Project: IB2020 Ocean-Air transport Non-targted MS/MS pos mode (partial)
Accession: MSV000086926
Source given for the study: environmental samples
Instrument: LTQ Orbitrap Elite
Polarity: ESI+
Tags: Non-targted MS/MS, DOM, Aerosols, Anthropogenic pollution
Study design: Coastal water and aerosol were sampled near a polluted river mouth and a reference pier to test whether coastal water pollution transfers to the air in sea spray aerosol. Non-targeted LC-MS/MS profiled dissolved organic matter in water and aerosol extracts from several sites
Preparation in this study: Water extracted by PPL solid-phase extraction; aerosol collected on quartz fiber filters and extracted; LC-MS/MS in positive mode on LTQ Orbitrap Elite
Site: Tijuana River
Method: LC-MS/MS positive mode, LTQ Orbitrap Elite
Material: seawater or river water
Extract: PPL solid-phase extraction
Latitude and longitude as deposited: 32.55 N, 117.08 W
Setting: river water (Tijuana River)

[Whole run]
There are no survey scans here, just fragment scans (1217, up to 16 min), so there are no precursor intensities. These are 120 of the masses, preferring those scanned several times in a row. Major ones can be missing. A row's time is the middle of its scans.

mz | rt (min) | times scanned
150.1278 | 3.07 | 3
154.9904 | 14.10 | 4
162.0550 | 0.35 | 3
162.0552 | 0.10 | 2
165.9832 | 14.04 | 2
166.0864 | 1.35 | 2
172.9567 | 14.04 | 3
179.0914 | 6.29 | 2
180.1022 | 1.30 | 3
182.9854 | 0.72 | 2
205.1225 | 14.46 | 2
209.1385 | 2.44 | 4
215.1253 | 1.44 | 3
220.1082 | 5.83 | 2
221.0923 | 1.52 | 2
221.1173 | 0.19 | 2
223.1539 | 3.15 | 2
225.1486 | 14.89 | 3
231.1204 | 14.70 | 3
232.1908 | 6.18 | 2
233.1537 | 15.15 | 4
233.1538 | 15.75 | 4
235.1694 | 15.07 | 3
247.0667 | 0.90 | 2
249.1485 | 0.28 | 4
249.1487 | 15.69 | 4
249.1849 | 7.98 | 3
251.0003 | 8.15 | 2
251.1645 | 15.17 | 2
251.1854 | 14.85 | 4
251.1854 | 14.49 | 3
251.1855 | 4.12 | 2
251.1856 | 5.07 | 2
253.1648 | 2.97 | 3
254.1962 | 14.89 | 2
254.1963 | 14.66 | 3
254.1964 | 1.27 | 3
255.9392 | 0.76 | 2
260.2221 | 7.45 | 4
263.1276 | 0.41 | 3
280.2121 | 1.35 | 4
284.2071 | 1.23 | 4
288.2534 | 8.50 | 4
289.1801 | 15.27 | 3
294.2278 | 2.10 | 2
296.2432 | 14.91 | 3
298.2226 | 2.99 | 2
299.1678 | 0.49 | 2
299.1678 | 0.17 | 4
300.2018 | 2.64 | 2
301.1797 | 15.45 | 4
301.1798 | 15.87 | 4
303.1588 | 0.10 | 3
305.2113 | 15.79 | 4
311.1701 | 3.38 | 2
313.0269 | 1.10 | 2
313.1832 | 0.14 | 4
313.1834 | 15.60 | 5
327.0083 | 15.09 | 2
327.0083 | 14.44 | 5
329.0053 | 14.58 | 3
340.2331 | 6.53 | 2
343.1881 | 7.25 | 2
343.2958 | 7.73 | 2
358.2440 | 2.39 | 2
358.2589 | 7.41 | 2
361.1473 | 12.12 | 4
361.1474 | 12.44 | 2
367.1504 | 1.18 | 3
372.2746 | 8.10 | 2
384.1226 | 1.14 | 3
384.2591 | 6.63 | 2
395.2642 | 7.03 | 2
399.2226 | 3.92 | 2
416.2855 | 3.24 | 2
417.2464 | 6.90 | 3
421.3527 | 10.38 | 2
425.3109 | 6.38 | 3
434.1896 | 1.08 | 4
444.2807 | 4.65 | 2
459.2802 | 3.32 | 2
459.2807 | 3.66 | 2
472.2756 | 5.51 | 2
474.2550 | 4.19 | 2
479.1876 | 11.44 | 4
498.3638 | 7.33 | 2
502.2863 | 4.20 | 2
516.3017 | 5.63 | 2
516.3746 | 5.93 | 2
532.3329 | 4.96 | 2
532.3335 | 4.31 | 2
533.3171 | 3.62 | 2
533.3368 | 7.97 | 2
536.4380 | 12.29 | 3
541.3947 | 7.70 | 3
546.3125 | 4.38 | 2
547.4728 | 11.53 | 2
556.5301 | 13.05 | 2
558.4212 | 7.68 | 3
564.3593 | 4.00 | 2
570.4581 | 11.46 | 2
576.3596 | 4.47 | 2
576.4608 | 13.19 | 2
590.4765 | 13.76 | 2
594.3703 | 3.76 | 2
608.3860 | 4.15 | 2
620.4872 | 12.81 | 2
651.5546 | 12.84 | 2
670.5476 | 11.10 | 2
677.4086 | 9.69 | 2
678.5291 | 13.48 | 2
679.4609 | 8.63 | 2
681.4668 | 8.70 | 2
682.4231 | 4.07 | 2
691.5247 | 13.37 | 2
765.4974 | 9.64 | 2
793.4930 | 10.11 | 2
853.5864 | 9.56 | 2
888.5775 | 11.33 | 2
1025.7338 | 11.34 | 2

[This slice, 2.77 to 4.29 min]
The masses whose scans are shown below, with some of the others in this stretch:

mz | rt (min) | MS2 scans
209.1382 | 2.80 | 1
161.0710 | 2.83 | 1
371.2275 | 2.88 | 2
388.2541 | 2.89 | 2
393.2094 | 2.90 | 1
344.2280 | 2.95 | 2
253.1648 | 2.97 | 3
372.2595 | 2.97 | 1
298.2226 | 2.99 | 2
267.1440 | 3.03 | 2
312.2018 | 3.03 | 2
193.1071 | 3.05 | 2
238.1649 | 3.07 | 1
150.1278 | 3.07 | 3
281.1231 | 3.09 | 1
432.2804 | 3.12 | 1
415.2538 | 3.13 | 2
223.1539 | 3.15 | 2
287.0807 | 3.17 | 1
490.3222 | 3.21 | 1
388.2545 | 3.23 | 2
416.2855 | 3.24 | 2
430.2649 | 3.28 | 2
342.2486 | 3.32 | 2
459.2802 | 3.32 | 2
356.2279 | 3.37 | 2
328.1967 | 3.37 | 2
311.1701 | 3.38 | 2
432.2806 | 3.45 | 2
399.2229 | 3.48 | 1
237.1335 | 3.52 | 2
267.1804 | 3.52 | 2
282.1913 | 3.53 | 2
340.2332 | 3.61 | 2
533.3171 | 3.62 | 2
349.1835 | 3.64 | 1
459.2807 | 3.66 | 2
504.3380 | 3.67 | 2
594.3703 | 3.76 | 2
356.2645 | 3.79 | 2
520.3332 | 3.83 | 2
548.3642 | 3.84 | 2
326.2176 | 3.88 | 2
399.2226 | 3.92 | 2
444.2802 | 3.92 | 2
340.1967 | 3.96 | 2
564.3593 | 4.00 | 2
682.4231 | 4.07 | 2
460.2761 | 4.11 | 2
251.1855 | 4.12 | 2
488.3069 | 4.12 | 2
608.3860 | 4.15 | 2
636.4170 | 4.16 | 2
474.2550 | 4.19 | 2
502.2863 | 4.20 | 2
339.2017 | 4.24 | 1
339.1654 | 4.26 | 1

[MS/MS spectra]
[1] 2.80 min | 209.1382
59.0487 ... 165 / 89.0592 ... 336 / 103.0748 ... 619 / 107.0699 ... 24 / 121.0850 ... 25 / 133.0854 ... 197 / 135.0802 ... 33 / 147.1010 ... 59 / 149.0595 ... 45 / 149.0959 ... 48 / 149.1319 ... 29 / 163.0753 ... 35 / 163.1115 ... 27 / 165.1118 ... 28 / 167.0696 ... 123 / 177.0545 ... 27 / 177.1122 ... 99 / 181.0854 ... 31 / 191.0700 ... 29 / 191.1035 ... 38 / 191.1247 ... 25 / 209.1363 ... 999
Mass differences fit CH4O to 177.1122. [M+H]+ of C9H20O5; a weak lead is COCCOCCOCCOCCO or something close to it. (p = 0.52). Likely class: Organooxygen compounds.
Ranked candidates for C9H20O5 [M+H]+: COCCOCCOCCOCCO (36%) | something else (64%)

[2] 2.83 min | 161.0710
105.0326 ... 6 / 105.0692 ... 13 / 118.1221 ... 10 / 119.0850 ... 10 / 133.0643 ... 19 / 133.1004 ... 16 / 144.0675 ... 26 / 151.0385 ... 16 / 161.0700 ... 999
Likely formula C9H8N2O ([M+H]+, ion C9H9N2O+).

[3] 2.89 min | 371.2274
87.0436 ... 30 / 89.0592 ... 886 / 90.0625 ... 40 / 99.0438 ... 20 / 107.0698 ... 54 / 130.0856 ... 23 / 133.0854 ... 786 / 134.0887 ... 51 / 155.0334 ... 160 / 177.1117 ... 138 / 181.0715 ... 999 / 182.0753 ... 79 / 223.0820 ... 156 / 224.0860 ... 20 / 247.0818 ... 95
Peaks explained: 177.1117 C8H17O4+, 155.0334 C7H7O4+, 133.0854 C6H13O3+, 89.0592 C4H9O2+. Composition C16H35O9+; not identified further. (p = 0.99) Likely class: Organooxygen compounds.

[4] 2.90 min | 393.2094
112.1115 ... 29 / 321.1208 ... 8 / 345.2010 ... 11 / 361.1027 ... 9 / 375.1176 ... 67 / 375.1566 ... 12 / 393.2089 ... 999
Ion formula probably C16H34NaO9+. Another ion of the same compound would help confirm this.

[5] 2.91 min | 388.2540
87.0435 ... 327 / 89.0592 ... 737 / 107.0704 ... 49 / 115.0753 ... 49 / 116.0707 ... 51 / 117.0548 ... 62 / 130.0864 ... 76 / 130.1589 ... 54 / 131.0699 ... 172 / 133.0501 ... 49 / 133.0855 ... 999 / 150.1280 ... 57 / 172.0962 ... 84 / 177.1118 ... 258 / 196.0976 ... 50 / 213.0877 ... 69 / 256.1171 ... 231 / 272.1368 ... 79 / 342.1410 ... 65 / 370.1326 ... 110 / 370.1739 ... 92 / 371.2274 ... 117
[M+NH4]+ of C16H34O9; best candidate, uncertain: Octaethylene glycol, OCCOCCOCCOCCOCCOCCOCCOCCO. (p = 0.63).
Ranked candidates for C16H34O9 [M+NH4]+: Octaethylene glycol, OCCOCCOCCOCCOCCOCCOCCOCCO (63%) | COC(COCCOCCOCCOCCOCCOCCO)OC (6%) | something else (31%)

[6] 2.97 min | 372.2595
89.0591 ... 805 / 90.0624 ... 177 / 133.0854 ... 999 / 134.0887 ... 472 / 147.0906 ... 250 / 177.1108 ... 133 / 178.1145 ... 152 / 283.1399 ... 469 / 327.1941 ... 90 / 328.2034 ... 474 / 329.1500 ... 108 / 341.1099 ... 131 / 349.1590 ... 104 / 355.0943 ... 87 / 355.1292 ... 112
Fragment formulas: 177.1108 C8H17O4+, 133.0854 C6H13O3+, 89.0591 C4H9O2+. [M+NH4]+ of C16H34O8; best candidate, uncertain: CCOCCOCCOCCOCCOCCOCCOCCO. Much of the strong signal is not assigned to this ion.

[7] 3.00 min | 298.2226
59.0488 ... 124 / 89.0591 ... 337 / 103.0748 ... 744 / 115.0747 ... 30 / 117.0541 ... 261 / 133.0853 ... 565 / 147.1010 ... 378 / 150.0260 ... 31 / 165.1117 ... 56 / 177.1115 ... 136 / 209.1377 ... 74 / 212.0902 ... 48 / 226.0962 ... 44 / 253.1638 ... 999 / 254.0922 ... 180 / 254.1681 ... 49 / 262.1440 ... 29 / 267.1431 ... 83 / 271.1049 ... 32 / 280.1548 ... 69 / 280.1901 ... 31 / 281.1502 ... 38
Mass differences fit C2H7N to 253.1638. Likely formula C13H28O6 ([M+NH4]+, ion C13H32NO6+). (p = 0.79)

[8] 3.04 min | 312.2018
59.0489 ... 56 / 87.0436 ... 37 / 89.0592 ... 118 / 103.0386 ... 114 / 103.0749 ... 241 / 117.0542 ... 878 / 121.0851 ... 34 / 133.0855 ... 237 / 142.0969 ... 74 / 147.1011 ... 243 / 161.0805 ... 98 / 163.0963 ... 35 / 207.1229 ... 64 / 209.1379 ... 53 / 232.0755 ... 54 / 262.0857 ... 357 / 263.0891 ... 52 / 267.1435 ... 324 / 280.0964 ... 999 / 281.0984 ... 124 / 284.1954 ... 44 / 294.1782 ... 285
Mass differences fit C2H7N to 267.1435. Peaks explained: 267.1435 C11H23O7+, 147.1011 C7H15O3+, 117.0542 C5H9O3+, 103.0749 C5H11O2+. Likely formula C13H26O7 ([M+NH4]+, ion C13H30NO7+). (p = 0.83).
Ranked candidates for C13H26O7 [M+NH4]+: COCCOCCOCCOCCOCCC(=O)OC (15%) | CCOCCOCCOCCOCCOCC(=O)OC (3%) | something else (82%)

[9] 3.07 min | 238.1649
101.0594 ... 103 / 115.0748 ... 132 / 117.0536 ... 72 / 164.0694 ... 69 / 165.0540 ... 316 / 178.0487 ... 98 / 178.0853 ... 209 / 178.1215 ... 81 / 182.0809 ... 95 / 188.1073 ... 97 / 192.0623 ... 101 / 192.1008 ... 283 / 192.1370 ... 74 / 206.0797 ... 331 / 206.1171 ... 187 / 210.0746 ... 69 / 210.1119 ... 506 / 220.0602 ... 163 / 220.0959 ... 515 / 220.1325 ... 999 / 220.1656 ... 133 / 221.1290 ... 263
No confident match or formula.

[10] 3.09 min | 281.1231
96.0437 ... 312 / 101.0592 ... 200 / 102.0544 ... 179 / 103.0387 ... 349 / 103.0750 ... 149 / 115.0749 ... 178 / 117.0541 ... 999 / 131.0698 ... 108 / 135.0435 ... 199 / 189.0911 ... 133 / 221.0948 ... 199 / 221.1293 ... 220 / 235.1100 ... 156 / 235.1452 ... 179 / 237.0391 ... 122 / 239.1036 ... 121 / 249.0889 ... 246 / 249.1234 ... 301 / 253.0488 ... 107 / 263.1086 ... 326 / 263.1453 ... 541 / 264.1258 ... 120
Mass differences fit C6H12O6 to 101.0592. Composition C11H21O8+; not identified further. A better scan would help confirm this.

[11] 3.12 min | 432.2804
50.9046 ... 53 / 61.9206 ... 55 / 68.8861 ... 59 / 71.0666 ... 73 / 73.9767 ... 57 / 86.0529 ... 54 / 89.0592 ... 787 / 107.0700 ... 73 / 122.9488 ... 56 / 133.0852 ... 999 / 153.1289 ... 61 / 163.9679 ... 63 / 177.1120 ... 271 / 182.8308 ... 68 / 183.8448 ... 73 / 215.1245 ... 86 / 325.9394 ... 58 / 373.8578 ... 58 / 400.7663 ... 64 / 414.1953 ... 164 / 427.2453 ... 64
Likely Nonaethylene glycol, OCCOCCOCCOCCOCCOCCOCCOCCOCCO (C18H38O10, [M+NH4]+). A better scan would help confirm this. (p = 0.71).
Ranked candidates for C18H38O10 [M+NH4]+: Nonaethylene glycol, OCCOCCOCCOCCOCCOCCOCCOCCOCCO (71%) | something else (29%)

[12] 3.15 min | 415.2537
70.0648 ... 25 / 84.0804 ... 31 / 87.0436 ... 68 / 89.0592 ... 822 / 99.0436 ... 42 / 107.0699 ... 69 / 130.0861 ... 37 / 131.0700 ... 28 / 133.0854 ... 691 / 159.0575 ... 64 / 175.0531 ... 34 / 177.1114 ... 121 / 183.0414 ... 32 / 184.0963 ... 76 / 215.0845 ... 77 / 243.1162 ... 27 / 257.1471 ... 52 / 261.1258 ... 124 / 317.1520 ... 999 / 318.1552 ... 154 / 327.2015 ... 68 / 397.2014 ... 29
Peaks explained: 177.1114 C8H17O4+, 133.0854 C6H13O3+, 107.0699 C4H11O3+, 99.0436 C5H7O2+, 89.0592 C4H9O2+, 87.0436 C4H7O2+. Composition C18H39O10+; not identified further. (p = 0.97)

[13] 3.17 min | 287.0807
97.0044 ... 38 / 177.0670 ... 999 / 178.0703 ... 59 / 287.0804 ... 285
Likely CCC1(COP(C)(=O)OC)COP(C)(=O)OC1 (C9H20O6P2, [M+H]+). (p = 0.77). Likely class: Organooxygen compounds.
Ranked candidates for C9H20O6P2 [M+H]+: CCC1(COP(C)(=O)OC)COP(C)(=O)OC1 (77%) | something else (23%)

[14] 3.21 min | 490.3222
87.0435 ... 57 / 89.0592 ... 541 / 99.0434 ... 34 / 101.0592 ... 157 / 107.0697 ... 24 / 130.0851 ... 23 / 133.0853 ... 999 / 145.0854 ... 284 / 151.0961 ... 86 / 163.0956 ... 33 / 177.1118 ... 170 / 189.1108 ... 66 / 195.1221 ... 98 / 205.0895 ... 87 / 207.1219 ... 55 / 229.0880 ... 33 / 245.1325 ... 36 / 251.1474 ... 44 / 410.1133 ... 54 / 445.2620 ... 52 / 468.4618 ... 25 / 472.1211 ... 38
Likely formula C21H44O11 ([M+NH4]+, ion C21H48NO11+). (p = 0.88)

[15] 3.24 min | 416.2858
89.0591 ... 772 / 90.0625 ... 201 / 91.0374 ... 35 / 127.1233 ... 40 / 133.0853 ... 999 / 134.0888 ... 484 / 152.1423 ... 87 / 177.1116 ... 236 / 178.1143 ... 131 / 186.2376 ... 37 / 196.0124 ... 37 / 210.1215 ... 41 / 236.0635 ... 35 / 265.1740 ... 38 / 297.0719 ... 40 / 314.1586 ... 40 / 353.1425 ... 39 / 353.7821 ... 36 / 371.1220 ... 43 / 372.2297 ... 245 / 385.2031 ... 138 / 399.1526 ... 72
Likely formula C18H38O9 ([M+NH4]+, ion C18H42NO9+). (p = 0.77).
Ranked candidates for C18H38O9 [M+NH4]+: 3,6,9,12,15,18,21,24-octaoxahexacosan-1-ol, CCOCCOCCOCCOCCOCCOCCOCCOCCO (48%) | OCCOCCOCCOCCCCOCCOCCOCCOCCO (6%) | something else (46%)

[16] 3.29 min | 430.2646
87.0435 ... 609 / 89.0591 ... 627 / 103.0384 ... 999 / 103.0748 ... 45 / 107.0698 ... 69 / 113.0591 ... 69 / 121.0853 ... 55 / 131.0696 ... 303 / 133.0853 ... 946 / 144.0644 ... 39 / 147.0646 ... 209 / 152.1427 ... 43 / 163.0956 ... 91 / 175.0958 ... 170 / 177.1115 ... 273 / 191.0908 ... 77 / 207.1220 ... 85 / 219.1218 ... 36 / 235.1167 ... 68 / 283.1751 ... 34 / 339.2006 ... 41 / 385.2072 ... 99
[M+NH4]+ of C18H36O10; best candidate, uncertain: CCOC(=O)COCCOCCOCCOCCOCCOCCOCCO. (p = 0.69). Likely class: Carboxylic acids and derivatives.
Ranked candidates for C18H36O10 [M+NH4]+: CCOC(=O)COCCOCCOCCOCCOCCOCCOCCO (69%) | COC(=O)CCOCCOCCOCCOCCOCCOCCOCCO (5%) | something else (26%)

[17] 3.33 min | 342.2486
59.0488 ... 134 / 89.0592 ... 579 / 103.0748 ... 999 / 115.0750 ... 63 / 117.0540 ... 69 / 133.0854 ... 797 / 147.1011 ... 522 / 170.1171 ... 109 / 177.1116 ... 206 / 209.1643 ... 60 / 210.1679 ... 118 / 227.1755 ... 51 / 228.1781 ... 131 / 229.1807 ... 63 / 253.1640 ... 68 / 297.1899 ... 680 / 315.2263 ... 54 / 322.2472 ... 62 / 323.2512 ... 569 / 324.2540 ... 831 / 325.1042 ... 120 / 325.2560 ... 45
Mass differences fit C2H7N to 297.1899. Likely formula C15H32O7 ([M+NH4]+, ion C15H36NO7+). (p = 0.80)

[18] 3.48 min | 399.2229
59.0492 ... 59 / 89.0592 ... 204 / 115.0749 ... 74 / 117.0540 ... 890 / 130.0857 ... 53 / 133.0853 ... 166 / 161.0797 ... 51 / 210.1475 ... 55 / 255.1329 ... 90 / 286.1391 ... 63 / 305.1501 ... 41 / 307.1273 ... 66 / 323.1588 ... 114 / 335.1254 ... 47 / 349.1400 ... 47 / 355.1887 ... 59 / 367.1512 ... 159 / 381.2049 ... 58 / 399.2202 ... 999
Candidate ion formulas, none certain: C17H35O10+ 0.54. The first would be C17H34O10 as [M+H]+. If C17H35O10+: assigned ions: 133.0853 C6H13O3+, 117.0540 C5H9O3+, 115.0749 C6H11O2+, 89.0592 C4H9O2+.

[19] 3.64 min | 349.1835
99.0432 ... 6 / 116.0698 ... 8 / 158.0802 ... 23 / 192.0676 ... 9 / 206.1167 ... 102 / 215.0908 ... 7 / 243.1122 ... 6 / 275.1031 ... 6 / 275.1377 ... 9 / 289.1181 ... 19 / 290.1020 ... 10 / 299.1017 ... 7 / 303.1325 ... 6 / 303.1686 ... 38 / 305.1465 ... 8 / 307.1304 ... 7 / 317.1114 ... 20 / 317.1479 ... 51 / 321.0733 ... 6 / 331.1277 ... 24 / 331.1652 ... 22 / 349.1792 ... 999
By mass alone: 158.0802 C7H12NO3+, 116.0698 C5H10NO2+.

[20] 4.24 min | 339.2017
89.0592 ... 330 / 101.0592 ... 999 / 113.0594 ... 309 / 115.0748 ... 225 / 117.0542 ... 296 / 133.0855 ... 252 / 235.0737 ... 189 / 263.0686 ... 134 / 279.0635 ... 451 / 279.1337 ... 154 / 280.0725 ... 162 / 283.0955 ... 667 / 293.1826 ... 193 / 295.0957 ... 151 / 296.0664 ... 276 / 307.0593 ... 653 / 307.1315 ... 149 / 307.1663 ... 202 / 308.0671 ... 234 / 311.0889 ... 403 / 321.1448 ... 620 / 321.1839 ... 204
By mass alone: 133.0855 C6H13O3+, 117.0542 C5H9O3+, 113.0594 C6H9O2+, 101.0592 C5H9O2+, 89.0592 C4H9O2+. Often a marker: 133.0855 (polyethylene glycol unit), 89.0592 (polyethylene glycol unit); isomers are possible.

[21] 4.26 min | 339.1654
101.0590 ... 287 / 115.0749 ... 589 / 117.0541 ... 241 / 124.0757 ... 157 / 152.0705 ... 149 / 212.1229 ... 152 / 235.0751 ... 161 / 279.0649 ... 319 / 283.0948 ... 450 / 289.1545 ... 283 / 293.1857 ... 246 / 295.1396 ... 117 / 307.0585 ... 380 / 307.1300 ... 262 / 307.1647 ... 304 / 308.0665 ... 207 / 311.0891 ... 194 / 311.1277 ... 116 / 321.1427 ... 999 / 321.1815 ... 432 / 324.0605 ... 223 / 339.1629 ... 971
By mass alone: 117.0541 C5H9O3+, 115.0749 C6H11O2+, 101.0590 C5H9O2+.

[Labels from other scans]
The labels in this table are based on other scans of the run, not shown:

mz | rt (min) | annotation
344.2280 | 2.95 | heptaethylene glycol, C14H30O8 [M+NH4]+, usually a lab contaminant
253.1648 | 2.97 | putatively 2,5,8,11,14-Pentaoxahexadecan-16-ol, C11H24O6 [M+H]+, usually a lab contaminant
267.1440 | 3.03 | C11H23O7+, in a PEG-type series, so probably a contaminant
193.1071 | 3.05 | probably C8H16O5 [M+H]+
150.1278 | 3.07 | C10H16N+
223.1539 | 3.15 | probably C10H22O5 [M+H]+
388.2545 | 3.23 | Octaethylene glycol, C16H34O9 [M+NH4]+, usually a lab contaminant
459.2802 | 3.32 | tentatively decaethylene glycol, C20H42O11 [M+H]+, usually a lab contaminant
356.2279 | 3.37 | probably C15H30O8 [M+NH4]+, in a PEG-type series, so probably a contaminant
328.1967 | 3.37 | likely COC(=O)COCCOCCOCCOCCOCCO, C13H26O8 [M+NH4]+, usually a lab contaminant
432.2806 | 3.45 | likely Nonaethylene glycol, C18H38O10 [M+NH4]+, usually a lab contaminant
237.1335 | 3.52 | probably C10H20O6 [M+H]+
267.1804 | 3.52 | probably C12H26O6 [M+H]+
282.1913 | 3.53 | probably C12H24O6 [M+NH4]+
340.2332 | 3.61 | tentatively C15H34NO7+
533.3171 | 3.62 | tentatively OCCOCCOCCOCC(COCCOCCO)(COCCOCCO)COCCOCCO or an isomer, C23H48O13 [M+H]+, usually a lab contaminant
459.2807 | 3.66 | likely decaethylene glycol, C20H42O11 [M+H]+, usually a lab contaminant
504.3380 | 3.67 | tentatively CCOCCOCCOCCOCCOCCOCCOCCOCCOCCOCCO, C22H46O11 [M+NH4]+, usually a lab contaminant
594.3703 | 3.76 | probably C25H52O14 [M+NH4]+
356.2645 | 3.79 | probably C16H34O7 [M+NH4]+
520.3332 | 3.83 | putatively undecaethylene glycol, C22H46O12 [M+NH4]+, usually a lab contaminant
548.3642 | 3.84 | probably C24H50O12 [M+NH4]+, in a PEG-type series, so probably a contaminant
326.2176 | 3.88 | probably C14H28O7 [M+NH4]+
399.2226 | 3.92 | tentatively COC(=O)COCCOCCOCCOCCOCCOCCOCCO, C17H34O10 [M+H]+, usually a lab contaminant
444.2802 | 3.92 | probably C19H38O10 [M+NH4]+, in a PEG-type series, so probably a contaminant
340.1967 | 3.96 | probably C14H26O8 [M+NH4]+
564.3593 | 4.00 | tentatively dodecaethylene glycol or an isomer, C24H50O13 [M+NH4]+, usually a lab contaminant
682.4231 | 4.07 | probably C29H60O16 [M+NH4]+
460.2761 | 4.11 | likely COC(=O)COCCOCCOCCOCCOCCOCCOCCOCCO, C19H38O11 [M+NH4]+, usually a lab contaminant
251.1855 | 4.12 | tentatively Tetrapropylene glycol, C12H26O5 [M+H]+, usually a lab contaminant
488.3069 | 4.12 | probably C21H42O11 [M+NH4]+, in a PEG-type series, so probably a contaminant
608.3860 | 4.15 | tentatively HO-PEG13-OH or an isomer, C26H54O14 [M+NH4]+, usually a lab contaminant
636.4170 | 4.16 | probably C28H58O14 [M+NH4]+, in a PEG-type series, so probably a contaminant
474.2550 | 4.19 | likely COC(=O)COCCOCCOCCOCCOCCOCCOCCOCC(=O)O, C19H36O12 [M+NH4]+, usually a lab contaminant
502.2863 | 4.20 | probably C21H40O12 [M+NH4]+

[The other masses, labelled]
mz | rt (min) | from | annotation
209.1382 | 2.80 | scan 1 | tentatively COCCOCCOCCOCCO or an isomer, C9H20O5 [M+H]+, usually a lab contaminant
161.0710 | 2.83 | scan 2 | probably C9H8N2O [M+H]+
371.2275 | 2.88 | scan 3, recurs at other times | C16H35O9+ (perhaps background, or a peak's tail)
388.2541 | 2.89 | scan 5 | tentatively Octaethylene glycol, C16H34O9 [M+NH4]+, usually a lab contaminant
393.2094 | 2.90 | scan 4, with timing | probably [M+Na]+ of the molecule that gives 388.2541 (tentatively Octaethylene glycol), usually a lab contaminant
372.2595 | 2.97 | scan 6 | tentatively CCOCCOCCOCCOCCOCCOCCOCCO, C16H34O8 [M+NH4]+ (the spectrum may be mixed), usually a lab contaminant
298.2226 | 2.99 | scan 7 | probably C13H28O6 [M+NH4]+
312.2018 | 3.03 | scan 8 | probably C13H26O7 [M+NH4]+, in a PEG-type series, so probably a contaminant
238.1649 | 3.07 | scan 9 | unlabelled
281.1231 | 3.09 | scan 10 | probably C11H21O8+
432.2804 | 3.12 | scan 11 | likely Nonaethylene glycol, C18H38O10 [M+NH4]+, usually a lab contaminant
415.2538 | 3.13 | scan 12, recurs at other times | C18H39O10+ (perhaps background, or a peak's tail)
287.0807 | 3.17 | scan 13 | likely CCC1(COP(C)(=O)OC)COP(C)(=O)OC1, C9H20O6P2 [M+H]+, usually a lab contaminant
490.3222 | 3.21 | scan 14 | probably C21H44O11 [M+NH4]+
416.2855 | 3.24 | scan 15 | probably C18H38O9 [M+NH4]+, in a PEG-type series, so probably a contaminant
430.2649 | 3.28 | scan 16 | tentatively CCOC(=O)COCCOCCOCCOCCOCCOCCOCCO, C18H36O10 [M+NH4]+, usually a lab contaminant
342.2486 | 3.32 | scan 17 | probably C15H32O7 [M+NH4]+
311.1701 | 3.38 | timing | probably [M+H]+ of the molecule that gives 328.1967 (likely COC(=O)COCCOCCOCCOCCOCCO), usually a lab contaminant
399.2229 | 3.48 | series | likely an ethoxylated polymer, one of a series with steps of C2H4O
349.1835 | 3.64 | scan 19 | unlabelled
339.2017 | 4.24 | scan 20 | unlabelled
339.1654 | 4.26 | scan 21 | unlabelled

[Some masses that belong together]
- At 2.89 min, 2 masses probably come from one molecule, tentatively Octaethylene glycol (C16H34O9), usually a lab contaminant: 388.2541 [M+NH4]+ and 393.2094 [M+Na]+.
- At 3.37 min, 2 masses probably come from one molecule, likely COC(=O)COCCOCCOCCOCCOCCO (C13H26O8), usually a lab contaminant: 328.1967 [M+NH4]+ and 311.1701 [M+H]+.